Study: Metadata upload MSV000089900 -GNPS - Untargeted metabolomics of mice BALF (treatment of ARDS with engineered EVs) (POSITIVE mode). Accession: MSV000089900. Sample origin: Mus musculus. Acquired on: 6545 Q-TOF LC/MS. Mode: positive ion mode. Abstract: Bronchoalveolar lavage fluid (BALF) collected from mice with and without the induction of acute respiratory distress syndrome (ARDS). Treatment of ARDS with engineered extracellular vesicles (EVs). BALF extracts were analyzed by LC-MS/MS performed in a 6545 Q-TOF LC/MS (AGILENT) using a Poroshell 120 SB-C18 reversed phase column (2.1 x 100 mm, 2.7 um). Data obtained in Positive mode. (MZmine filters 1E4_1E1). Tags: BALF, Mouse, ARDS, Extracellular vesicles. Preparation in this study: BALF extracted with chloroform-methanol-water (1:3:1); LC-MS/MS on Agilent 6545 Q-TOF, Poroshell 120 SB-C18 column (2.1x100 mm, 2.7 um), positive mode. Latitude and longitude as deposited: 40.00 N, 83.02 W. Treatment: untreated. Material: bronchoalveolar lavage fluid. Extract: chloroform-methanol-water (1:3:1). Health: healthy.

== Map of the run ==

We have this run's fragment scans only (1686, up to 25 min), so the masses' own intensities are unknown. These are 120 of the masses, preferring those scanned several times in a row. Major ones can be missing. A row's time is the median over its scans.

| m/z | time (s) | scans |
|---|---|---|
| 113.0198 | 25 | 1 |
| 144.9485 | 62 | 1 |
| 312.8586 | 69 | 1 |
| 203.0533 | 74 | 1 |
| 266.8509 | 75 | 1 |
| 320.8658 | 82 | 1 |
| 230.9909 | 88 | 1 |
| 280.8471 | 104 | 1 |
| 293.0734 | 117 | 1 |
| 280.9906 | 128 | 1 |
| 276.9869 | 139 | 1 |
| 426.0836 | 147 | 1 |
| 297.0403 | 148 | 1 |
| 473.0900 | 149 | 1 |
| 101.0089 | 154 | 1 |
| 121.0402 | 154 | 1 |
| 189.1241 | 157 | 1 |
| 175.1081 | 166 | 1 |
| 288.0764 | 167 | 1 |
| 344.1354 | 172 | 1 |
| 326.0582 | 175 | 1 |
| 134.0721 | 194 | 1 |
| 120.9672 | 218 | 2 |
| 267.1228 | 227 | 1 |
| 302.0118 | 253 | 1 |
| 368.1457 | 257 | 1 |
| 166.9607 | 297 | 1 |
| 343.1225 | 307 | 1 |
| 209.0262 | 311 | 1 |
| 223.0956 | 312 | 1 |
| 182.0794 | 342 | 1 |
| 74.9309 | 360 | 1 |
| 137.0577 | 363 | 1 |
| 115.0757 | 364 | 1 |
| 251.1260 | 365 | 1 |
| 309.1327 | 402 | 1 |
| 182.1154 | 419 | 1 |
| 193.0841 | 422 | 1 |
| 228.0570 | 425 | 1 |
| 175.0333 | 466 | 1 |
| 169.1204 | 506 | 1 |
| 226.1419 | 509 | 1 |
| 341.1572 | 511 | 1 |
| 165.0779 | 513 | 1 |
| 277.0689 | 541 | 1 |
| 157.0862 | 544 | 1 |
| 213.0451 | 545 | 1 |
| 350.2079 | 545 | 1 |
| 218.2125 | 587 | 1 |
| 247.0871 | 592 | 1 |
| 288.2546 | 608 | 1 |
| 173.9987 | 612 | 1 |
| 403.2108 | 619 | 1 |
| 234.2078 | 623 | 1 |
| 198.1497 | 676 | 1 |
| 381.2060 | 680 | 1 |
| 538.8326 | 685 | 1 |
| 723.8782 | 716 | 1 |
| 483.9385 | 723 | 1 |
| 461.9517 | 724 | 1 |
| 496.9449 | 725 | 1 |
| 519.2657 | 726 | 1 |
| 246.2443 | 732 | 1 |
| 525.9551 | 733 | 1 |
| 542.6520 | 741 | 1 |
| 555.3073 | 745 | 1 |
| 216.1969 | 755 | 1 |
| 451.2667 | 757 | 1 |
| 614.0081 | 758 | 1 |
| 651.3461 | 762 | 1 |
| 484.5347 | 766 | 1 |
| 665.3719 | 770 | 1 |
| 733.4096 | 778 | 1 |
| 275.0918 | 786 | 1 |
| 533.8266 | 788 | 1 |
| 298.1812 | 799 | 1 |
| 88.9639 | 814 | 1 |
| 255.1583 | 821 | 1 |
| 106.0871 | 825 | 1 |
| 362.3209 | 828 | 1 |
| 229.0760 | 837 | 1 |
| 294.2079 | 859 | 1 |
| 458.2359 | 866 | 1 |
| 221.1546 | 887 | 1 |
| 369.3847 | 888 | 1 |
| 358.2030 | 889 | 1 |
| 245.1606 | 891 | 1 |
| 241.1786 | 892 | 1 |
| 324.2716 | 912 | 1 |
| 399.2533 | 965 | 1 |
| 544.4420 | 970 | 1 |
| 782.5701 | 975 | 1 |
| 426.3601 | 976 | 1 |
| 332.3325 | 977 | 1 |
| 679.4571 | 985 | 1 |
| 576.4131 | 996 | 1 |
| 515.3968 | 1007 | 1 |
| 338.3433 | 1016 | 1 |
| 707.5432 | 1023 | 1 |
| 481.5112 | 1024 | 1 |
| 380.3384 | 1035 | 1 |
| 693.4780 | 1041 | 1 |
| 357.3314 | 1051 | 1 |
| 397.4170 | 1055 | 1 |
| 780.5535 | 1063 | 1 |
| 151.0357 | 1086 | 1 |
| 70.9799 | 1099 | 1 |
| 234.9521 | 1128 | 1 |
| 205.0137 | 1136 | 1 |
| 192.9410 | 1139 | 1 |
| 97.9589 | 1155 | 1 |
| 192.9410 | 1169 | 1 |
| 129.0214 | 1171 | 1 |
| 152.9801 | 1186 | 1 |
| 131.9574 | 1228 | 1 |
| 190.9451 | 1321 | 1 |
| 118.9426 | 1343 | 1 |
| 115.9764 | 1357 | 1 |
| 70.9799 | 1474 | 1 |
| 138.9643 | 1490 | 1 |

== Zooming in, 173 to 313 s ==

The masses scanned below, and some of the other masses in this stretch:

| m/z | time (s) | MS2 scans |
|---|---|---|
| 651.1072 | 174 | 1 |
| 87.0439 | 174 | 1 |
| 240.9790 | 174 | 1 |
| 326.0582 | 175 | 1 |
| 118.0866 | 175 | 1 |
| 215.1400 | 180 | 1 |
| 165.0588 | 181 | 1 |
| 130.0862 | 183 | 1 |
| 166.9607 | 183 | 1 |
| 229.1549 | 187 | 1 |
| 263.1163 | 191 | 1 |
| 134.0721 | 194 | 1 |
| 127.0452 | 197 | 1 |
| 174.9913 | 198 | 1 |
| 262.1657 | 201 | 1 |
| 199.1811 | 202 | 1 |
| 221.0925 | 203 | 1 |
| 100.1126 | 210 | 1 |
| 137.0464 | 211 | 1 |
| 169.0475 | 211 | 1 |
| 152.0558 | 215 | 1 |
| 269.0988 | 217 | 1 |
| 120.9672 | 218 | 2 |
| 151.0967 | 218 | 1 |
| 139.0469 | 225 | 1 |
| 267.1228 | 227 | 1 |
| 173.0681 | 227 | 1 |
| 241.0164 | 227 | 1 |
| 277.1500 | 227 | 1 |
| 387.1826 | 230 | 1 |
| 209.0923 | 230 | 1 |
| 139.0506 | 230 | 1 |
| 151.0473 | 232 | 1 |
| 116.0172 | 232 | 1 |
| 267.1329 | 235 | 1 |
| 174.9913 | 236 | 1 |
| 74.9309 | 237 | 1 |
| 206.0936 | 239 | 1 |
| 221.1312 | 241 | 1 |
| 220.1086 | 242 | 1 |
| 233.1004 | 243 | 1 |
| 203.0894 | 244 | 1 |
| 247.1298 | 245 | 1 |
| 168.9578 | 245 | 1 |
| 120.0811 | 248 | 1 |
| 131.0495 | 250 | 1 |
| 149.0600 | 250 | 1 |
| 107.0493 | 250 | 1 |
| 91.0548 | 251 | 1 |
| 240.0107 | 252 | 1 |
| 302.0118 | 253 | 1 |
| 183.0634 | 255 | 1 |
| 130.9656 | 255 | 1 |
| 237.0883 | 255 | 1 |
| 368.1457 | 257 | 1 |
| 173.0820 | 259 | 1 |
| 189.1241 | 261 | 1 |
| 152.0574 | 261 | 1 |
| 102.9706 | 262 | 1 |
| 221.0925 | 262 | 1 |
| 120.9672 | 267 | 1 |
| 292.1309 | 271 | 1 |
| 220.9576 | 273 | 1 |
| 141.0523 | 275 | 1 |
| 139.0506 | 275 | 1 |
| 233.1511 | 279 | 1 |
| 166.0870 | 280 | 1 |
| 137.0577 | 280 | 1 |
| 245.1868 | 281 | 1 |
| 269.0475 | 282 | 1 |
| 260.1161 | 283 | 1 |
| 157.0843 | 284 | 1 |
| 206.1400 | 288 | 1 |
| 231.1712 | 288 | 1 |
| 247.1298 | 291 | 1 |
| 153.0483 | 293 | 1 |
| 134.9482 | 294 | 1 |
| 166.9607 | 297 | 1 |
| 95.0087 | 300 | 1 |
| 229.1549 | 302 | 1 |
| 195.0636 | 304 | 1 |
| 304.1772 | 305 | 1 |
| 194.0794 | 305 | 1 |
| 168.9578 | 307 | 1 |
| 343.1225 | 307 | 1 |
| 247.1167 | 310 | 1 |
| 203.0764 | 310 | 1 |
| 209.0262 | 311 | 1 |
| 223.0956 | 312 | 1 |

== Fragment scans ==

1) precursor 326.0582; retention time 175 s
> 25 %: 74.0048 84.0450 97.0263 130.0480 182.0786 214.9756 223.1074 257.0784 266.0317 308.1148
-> No confident formula. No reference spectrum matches.

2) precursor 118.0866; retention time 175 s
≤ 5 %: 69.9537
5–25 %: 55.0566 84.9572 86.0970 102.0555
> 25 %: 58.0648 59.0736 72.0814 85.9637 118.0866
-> The ion is C5H12NO2+. Confidence 1.00.
Fragment ions: 58.0648 C3H8N+ (loss of C2H4O2); 72.0814 C4H10N+ (loss of CH2O2); 102.0555 C4H8NO2+ (loss of CH4); 118.0866 C5H12NO2+ (precursor)

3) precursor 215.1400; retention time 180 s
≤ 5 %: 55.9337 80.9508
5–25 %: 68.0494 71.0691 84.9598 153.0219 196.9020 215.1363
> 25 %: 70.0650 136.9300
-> No confident formula. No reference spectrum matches.

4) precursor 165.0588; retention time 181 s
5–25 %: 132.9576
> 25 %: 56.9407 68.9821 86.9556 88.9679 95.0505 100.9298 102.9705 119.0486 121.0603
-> No confident formula. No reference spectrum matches.

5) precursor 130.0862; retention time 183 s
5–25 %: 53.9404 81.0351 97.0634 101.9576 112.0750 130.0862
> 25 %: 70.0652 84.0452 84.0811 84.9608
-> Ion formula probably C6H12NO2+. Confidence 0.86.
Fragment ions: 70.0652 C4H8N+ (loss of C2H4O2); 84.0452 C4H6NO+ (loss of C2H6O); 84.0811 C5H10N+ (loss of CH2O2); 112.0750 C6H10NO+ (loss of H2O); 130.0862 C6H12NO2+ (precursor)

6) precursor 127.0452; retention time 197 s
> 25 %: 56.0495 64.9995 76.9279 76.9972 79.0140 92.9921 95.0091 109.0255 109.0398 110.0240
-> No confident formula. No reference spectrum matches.

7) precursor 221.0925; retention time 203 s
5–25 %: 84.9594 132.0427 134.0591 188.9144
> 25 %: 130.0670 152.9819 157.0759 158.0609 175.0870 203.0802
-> Ion C11H13N2O3+, likely [M+H]+ of C11H12N2O3; structure open. Confidence 0.84.
Fragment ions: 157.0759 C10H9N2+ (loss of CH2O2 + H2O); 158.0609 C10H8NO+ (loss of CH5NO2); 175.0870 C10H11N2O+ (loss of CH2O2)
Ranked candidates for C11H12N2O3 [M+H]+: 2-hydroxy-tryptophan, NC(Cc1c(O)[nH]c2ccccc12)C(=O)O, p=0.10; not listed, p=0.90

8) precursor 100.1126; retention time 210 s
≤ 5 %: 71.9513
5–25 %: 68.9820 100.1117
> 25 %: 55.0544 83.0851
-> The ion is C6H14N+. Confidence 0.92. Class: Organonitrogen compounds.
Fragment ions: 55.0544 C4H7+ (loss of C2H7N); 83.0851 C6H11+ (loss of NH3); 100.1117 C6H14N+ (precursor)

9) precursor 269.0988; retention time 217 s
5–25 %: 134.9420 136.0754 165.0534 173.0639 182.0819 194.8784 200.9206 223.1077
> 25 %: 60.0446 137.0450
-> No confident formula. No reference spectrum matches.

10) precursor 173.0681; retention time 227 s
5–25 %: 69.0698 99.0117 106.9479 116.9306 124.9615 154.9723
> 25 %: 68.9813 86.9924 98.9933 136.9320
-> No confident formula. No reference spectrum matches.

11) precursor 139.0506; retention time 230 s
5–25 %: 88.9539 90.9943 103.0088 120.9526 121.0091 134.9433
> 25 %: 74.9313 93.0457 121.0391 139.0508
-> Ion C6H7N2O2+, likely [M+H]+ of C6H6N2O2; structure open. Confidence 0.94.
Fragment ions: 93.0457 C5H5N2+ (loss of CH2O2); 121.0391 C6H5N2O+ (loss of H2O); 139.0508 C6H7N2O2+ (precursor)
Ranked candidates for C6H6N2O2 [M+H]+: Urocanic acid, O=C(O)C=Cc1cnc[nH]1, p=0.39; 2-aminonicotinic acid, Nc1ncccc1C(=O)O, p=0.06; 4-aminonicotinic acid, Nc1ccncc1C(=O)O, p=0.05; not listed, p=0.50

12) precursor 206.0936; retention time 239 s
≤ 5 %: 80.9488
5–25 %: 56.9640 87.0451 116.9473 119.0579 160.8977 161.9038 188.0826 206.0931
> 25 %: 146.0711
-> Ion formula probably C10H12N3O2+. Confidence 0.61.
Fragment ions: 87.0451 C4H7O2+; 146.0711 C8H8N3+ (loss of C2H4O2); 188.0826 C10H10N3O+ (loss of H2O); 206.0931 C10H12N3O2+ (precursor)

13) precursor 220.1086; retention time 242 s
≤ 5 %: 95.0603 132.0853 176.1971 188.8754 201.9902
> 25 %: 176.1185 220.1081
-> Ion formula probably C11H14N3O2+. This spectrum alone may not be enough to confirm it. Confidence 0.81.
Fragment ions: 95.0603 C5H7N2+; 176.1185 C10H14N3+ (loss of CO2); 220.1081 C11H14N3O2+ (precursor)

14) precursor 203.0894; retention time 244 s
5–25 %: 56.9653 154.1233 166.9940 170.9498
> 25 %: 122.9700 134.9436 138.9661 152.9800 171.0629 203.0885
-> Mass differences fit CH4O to 171.0629. No confident formula. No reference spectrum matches.

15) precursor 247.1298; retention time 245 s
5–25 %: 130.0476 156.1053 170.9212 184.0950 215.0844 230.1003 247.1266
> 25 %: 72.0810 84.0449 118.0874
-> Ion C10H19N2O5+, likely [M+H]+ of C10H18N2O5; structure open. Confidence 0.88. Class: Carboxylic acids and derivatives. A better scan would help confirm this.
Fragment ions: 72.0810 C4H10N+; 84.0449 C4H6NO+; 118.0874 C5H12NO2+; 247.1266 C10H19N2O5+ (precursor)

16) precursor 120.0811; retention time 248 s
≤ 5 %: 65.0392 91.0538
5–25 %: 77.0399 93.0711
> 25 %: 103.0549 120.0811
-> The ion is C8H10N+. Confidence 1.00.
Fragment ions: 91.0538 C7H7+ (loss of CH3N); 103.0549 C8H7+ (loss of NH3); 120.0811 C8H10N+ (precursor)

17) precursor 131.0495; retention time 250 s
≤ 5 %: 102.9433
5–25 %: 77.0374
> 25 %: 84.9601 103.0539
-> The ion is C9H7O+. Confidence 1.00.
Fragment ions: 103.0539 C8H7+ (loss of CO)

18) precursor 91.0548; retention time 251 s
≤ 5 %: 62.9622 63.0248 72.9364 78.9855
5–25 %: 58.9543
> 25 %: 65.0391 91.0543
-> Ion formula probably C7H7+. Possibly formed in the source. Confidence 0.83.
Fragment ions: 65.0391 C5H5+ (loss of C2H2); 91.0543 C7H7+ (precursor)

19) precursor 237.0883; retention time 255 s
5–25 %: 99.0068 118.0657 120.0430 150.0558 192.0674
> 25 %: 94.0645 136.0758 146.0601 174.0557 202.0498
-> [M+H]+, C11H12N2O4, NC(CC(=O)c1ccccc1NC=O)C(=O)O, Formylkynurenine [level 2].
Fragment ions: 94.0645 C6H8N+; 118.0657 C8H8N+; 136.0758 C8H10NO+; 146.0601 C9H8NO+ (loss of C2H5NO3); 150.0558 C8H8NO2+ from *C(=O)c1ccccc1NC=O; 174.0557 C10H8NO2+ (loss of CH5NO2); 202.0498 C11H8NO3+ (loss of H2O + NH3)

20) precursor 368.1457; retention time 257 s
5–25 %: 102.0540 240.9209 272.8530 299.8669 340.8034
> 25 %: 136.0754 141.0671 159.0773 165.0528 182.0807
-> Ion C16H22N3O7+, likely [M+H]+ of C16H21N3O7; structure open. Confidence 0.88.
Fragment ions: 136.0754 C8H10NO+; 141.0671 C6H9N2O2+; 159.0773 C6H11N2O3+; 165.0528 C7H7N3O2+•; 182.0807 C9H12NO3+
Ranked candidates for C16H21N3O7 [M+H]+: Gly-Glu-Tyr, NCC(=O)NC(CCC(=O)O)C(=O)NC(Cc1ccc(O)cc1)C(=O)O, p=0.38; Asp-Ala-Tyr, CC(NC(=O)C(N)CC(=O)O)C(=O)NC(Cc1ccc(O)cc1)C(=O)O, p=0.14; Glu-Gly-Tyr, NC(CCC(=O)O)C(=O)NCC(=O)NC(Cc1ccc(O)cc1)C(=O)O, p=0.08; Ala-Asp-Tyr, CC(N)C(=O)NC(CC(=O)O)C(=O)NC(Cc1ccc(O)cc1)C(=O)O, p=0.06; not listed, p=0.34

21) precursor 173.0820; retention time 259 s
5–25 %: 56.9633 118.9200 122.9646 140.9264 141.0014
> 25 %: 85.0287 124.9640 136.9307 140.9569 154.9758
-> Ion formula probably C8H13O4+. A better scan would help confirm this. Some main peaks are unassigned, so the spectrum may be mixed.

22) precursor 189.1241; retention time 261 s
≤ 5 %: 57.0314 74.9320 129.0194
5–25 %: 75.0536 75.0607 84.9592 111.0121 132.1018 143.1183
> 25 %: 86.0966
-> Ion formula probably C8H17N2O3+. This spectrum alone may not be enough to confirm it. Confidence 0.77.
Fragment ions: 86.0966 C5H12N+; 132.1018 C6H14NO2+ (loss of C2H3NO); 143.1183 C7H15N2O+ (loss of CH2O2)
Ranked candidates for C8H16N2O3 [M+H]+: Gly-Ile, CCC(C)C(NC(=O)CN)C(=O)O, p=0.10; Gly-Leu, CC(C)CC(NC(=O)CN)C(=O)O, p=0.05; not listed, p=0.85

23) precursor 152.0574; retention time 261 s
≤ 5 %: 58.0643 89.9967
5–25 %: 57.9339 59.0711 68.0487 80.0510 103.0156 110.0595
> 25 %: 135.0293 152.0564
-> The ion is C5H6N5O+.

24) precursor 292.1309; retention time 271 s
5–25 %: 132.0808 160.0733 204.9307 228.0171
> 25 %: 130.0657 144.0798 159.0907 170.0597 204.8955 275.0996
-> Ion formula probably C14H18N3O4+.

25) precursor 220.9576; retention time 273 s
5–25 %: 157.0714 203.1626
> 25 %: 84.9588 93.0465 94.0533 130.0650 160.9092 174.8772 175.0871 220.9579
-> No confident formula. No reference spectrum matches.

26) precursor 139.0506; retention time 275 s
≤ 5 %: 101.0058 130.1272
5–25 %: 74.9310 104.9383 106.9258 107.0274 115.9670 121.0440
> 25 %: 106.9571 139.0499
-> Ion C6H7N2O2+, likely [M+H]+ of C6H6N2O2; structure open.

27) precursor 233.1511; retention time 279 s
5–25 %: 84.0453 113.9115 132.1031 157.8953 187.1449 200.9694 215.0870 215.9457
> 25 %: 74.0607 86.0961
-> Mass differences fit CH2O2 to 187.1449. Ranked ion formulas (unconfirmed): C10H21N2O4+ 0.29. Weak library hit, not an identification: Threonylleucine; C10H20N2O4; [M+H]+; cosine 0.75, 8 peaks.

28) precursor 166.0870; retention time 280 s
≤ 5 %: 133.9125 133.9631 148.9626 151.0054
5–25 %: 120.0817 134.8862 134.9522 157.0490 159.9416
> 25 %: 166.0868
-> Ion C9H12NO2+, likely [M+H]+ of C9H11NO2; structure open.

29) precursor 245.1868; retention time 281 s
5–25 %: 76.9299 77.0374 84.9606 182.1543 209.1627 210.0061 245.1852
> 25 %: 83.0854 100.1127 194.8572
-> The ion is C12H25N2O3+. Confidence 0.90.
Fragment ions: 83.0854 C6H11+; 100.1127 C6H14N+; 182.1543 C11H20NO+ (loss of CH5NO2); 245.1852 C12H25N2O3+ (precursor)

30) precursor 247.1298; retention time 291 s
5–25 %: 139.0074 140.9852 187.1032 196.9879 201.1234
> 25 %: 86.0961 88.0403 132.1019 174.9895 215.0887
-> Ion C10H19N2O5+, likely [M+H]+ of C10H18N2O5; structure open. Some main peaks are unassigned, so the spectrum may be mixed.

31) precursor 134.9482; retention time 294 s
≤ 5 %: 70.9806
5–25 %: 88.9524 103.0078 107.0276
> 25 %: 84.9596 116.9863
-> Reads as inorganic or metal-containing ion. Confidence 0.80.

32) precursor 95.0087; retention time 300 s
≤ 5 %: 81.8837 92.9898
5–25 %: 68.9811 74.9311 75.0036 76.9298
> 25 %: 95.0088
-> Reads as inorganic or metal-containing ion. Confidence 0.65.

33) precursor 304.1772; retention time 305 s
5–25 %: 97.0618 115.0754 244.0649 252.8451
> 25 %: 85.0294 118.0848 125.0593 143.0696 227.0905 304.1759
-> Level 3: CAR 7:1;O2 | C14H25NO6 | [M+H]+.
Fragment ions: 85.0294 C4H5O2+; 115.0754 C6H11O2+; 125.0593 C7H9O2+; 143.0696 C7H11O3+; 304.1759 C14H26NO6+ (precursor)

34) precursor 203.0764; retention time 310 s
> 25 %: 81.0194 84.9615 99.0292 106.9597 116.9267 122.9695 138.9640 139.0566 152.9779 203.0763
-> No confident formula. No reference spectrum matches.

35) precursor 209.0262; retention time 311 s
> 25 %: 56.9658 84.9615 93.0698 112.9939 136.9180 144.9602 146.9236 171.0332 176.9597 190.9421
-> No confident formula. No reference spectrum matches.

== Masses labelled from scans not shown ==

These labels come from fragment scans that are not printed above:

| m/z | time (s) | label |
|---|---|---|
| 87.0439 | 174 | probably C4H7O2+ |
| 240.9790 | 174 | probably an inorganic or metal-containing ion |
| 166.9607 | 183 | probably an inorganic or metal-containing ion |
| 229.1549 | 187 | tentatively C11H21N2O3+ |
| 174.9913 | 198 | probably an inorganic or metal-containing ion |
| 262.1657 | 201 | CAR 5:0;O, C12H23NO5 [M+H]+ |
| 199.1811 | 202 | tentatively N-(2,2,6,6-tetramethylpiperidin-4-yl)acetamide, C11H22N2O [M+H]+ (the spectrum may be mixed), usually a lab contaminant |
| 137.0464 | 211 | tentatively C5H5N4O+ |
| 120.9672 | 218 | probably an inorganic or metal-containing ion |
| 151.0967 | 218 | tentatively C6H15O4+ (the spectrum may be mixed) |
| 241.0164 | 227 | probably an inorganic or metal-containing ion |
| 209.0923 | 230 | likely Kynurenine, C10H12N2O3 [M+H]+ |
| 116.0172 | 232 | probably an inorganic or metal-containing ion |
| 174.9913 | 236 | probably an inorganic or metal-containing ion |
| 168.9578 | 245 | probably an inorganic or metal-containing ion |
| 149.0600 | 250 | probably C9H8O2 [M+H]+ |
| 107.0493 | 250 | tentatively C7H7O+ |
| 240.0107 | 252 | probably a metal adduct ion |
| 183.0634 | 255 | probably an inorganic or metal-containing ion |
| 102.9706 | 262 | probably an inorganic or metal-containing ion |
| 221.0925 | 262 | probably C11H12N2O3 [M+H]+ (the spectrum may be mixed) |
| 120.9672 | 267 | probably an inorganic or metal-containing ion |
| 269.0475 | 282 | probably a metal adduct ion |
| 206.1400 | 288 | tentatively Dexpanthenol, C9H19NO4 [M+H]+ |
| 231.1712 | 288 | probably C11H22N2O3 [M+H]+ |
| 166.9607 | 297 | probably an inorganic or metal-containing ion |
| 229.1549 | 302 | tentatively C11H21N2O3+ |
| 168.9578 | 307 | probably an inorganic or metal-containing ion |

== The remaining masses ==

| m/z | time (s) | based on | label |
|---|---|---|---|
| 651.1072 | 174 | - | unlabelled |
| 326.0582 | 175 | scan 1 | unlabelled |
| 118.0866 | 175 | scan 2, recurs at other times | C5H12NO2+ (perhaps background, or a peak's tail) |
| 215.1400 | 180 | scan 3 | unlabelled |
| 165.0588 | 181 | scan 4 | unlabelled |
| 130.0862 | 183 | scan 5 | tentatively C6H12NO2+ |
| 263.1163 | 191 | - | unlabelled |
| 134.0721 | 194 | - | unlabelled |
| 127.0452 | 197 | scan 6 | unlabelled |
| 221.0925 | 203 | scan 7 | probably C11H12N2O3 [M+H]+ |
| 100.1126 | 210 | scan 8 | C6H14N+ |
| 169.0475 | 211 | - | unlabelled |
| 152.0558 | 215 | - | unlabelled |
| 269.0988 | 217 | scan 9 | unlabelled |
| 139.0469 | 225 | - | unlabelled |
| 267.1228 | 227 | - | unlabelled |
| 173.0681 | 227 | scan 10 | unlabelled |
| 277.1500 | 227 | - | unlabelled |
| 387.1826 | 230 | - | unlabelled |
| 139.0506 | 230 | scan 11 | probably C6H6N2O2 [M+H]+ |
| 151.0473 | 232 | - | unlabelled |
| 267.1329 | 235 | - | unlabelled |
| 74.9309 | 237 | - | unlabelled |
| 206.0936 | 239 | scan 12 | tentatively C10H12N3O2+ |
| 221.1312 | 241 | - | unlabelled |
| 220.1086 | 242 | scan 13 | tentatively C11H14N3O2+ |
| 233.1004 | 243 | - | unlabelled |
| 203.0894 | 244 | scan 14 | unlabelled |
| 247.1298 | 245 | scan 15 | probably C10H18N2O5 [M+H]+ |
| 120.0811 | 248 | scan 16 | C8H10N+ |
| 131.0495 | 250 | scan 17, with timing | probably [M+H-H2O]+ of the molecule that gives 149.0600 (C9H8O2) |
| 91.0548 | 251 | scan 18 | tentatively C7H7+ |
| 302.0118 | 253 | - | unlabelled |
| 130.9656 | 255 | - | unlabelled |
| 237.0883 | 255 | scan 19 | putatively Formylkynurenine, C11H12N2O4 [M+H]+ |
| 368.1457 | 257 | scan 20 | probably C16H21N3O7 [M+H]+ |
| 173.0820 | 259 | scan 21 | tentatively C8H13O4+ (the spectrum may be mixed) |
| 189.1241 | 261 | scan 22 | tentatively C8H17N2O3+ |
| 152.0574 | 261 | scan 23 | probably C5H6N5O+ |
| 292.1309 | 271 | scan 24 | tentatively C14H18N3O4+ |
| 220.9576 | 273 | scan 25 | unlabelled |
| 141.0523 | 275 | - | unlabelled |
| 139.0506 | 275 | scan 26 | probably C6H6N2O2 [M+H]+ |
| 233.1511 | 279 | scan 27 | unlabelled |
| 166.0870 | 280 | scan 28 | probably C9H11NO2 [M+H]+ |
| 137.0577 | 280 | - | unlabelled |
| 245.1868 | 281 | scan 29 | C12H25N2O3+ |
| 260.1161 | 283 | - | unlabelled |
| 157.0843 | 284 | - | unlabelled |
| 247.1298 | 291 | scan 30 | probably C10H18N2O5 [M+H]+ (the spectrum may be mixed) |
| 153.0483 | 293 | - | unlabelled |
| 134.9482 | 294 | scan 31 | probably an inorganic or metal-containing ion |
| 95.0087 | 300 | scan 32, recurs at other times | probably an inorganic or metal-containing ion (perhaps background, or a peak's tail) |
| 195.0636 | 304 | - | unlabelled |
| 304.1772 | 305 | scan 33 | CAR 7:1;O2, C14H25NO6 [M+H]+ |
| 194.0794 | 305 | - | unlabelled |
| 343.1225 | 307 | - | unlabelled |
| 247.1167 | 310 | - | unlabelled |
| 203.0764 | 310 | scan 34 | unlabelled |
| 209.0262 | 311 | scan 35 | unlabelled |
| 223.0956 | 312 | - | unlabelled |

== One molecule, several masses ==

- At 250 s, 2 masses probably come from one molecule, C9H8O2: 149.0600 [M+H]+ and 131.0495 [M+H-H2O]+.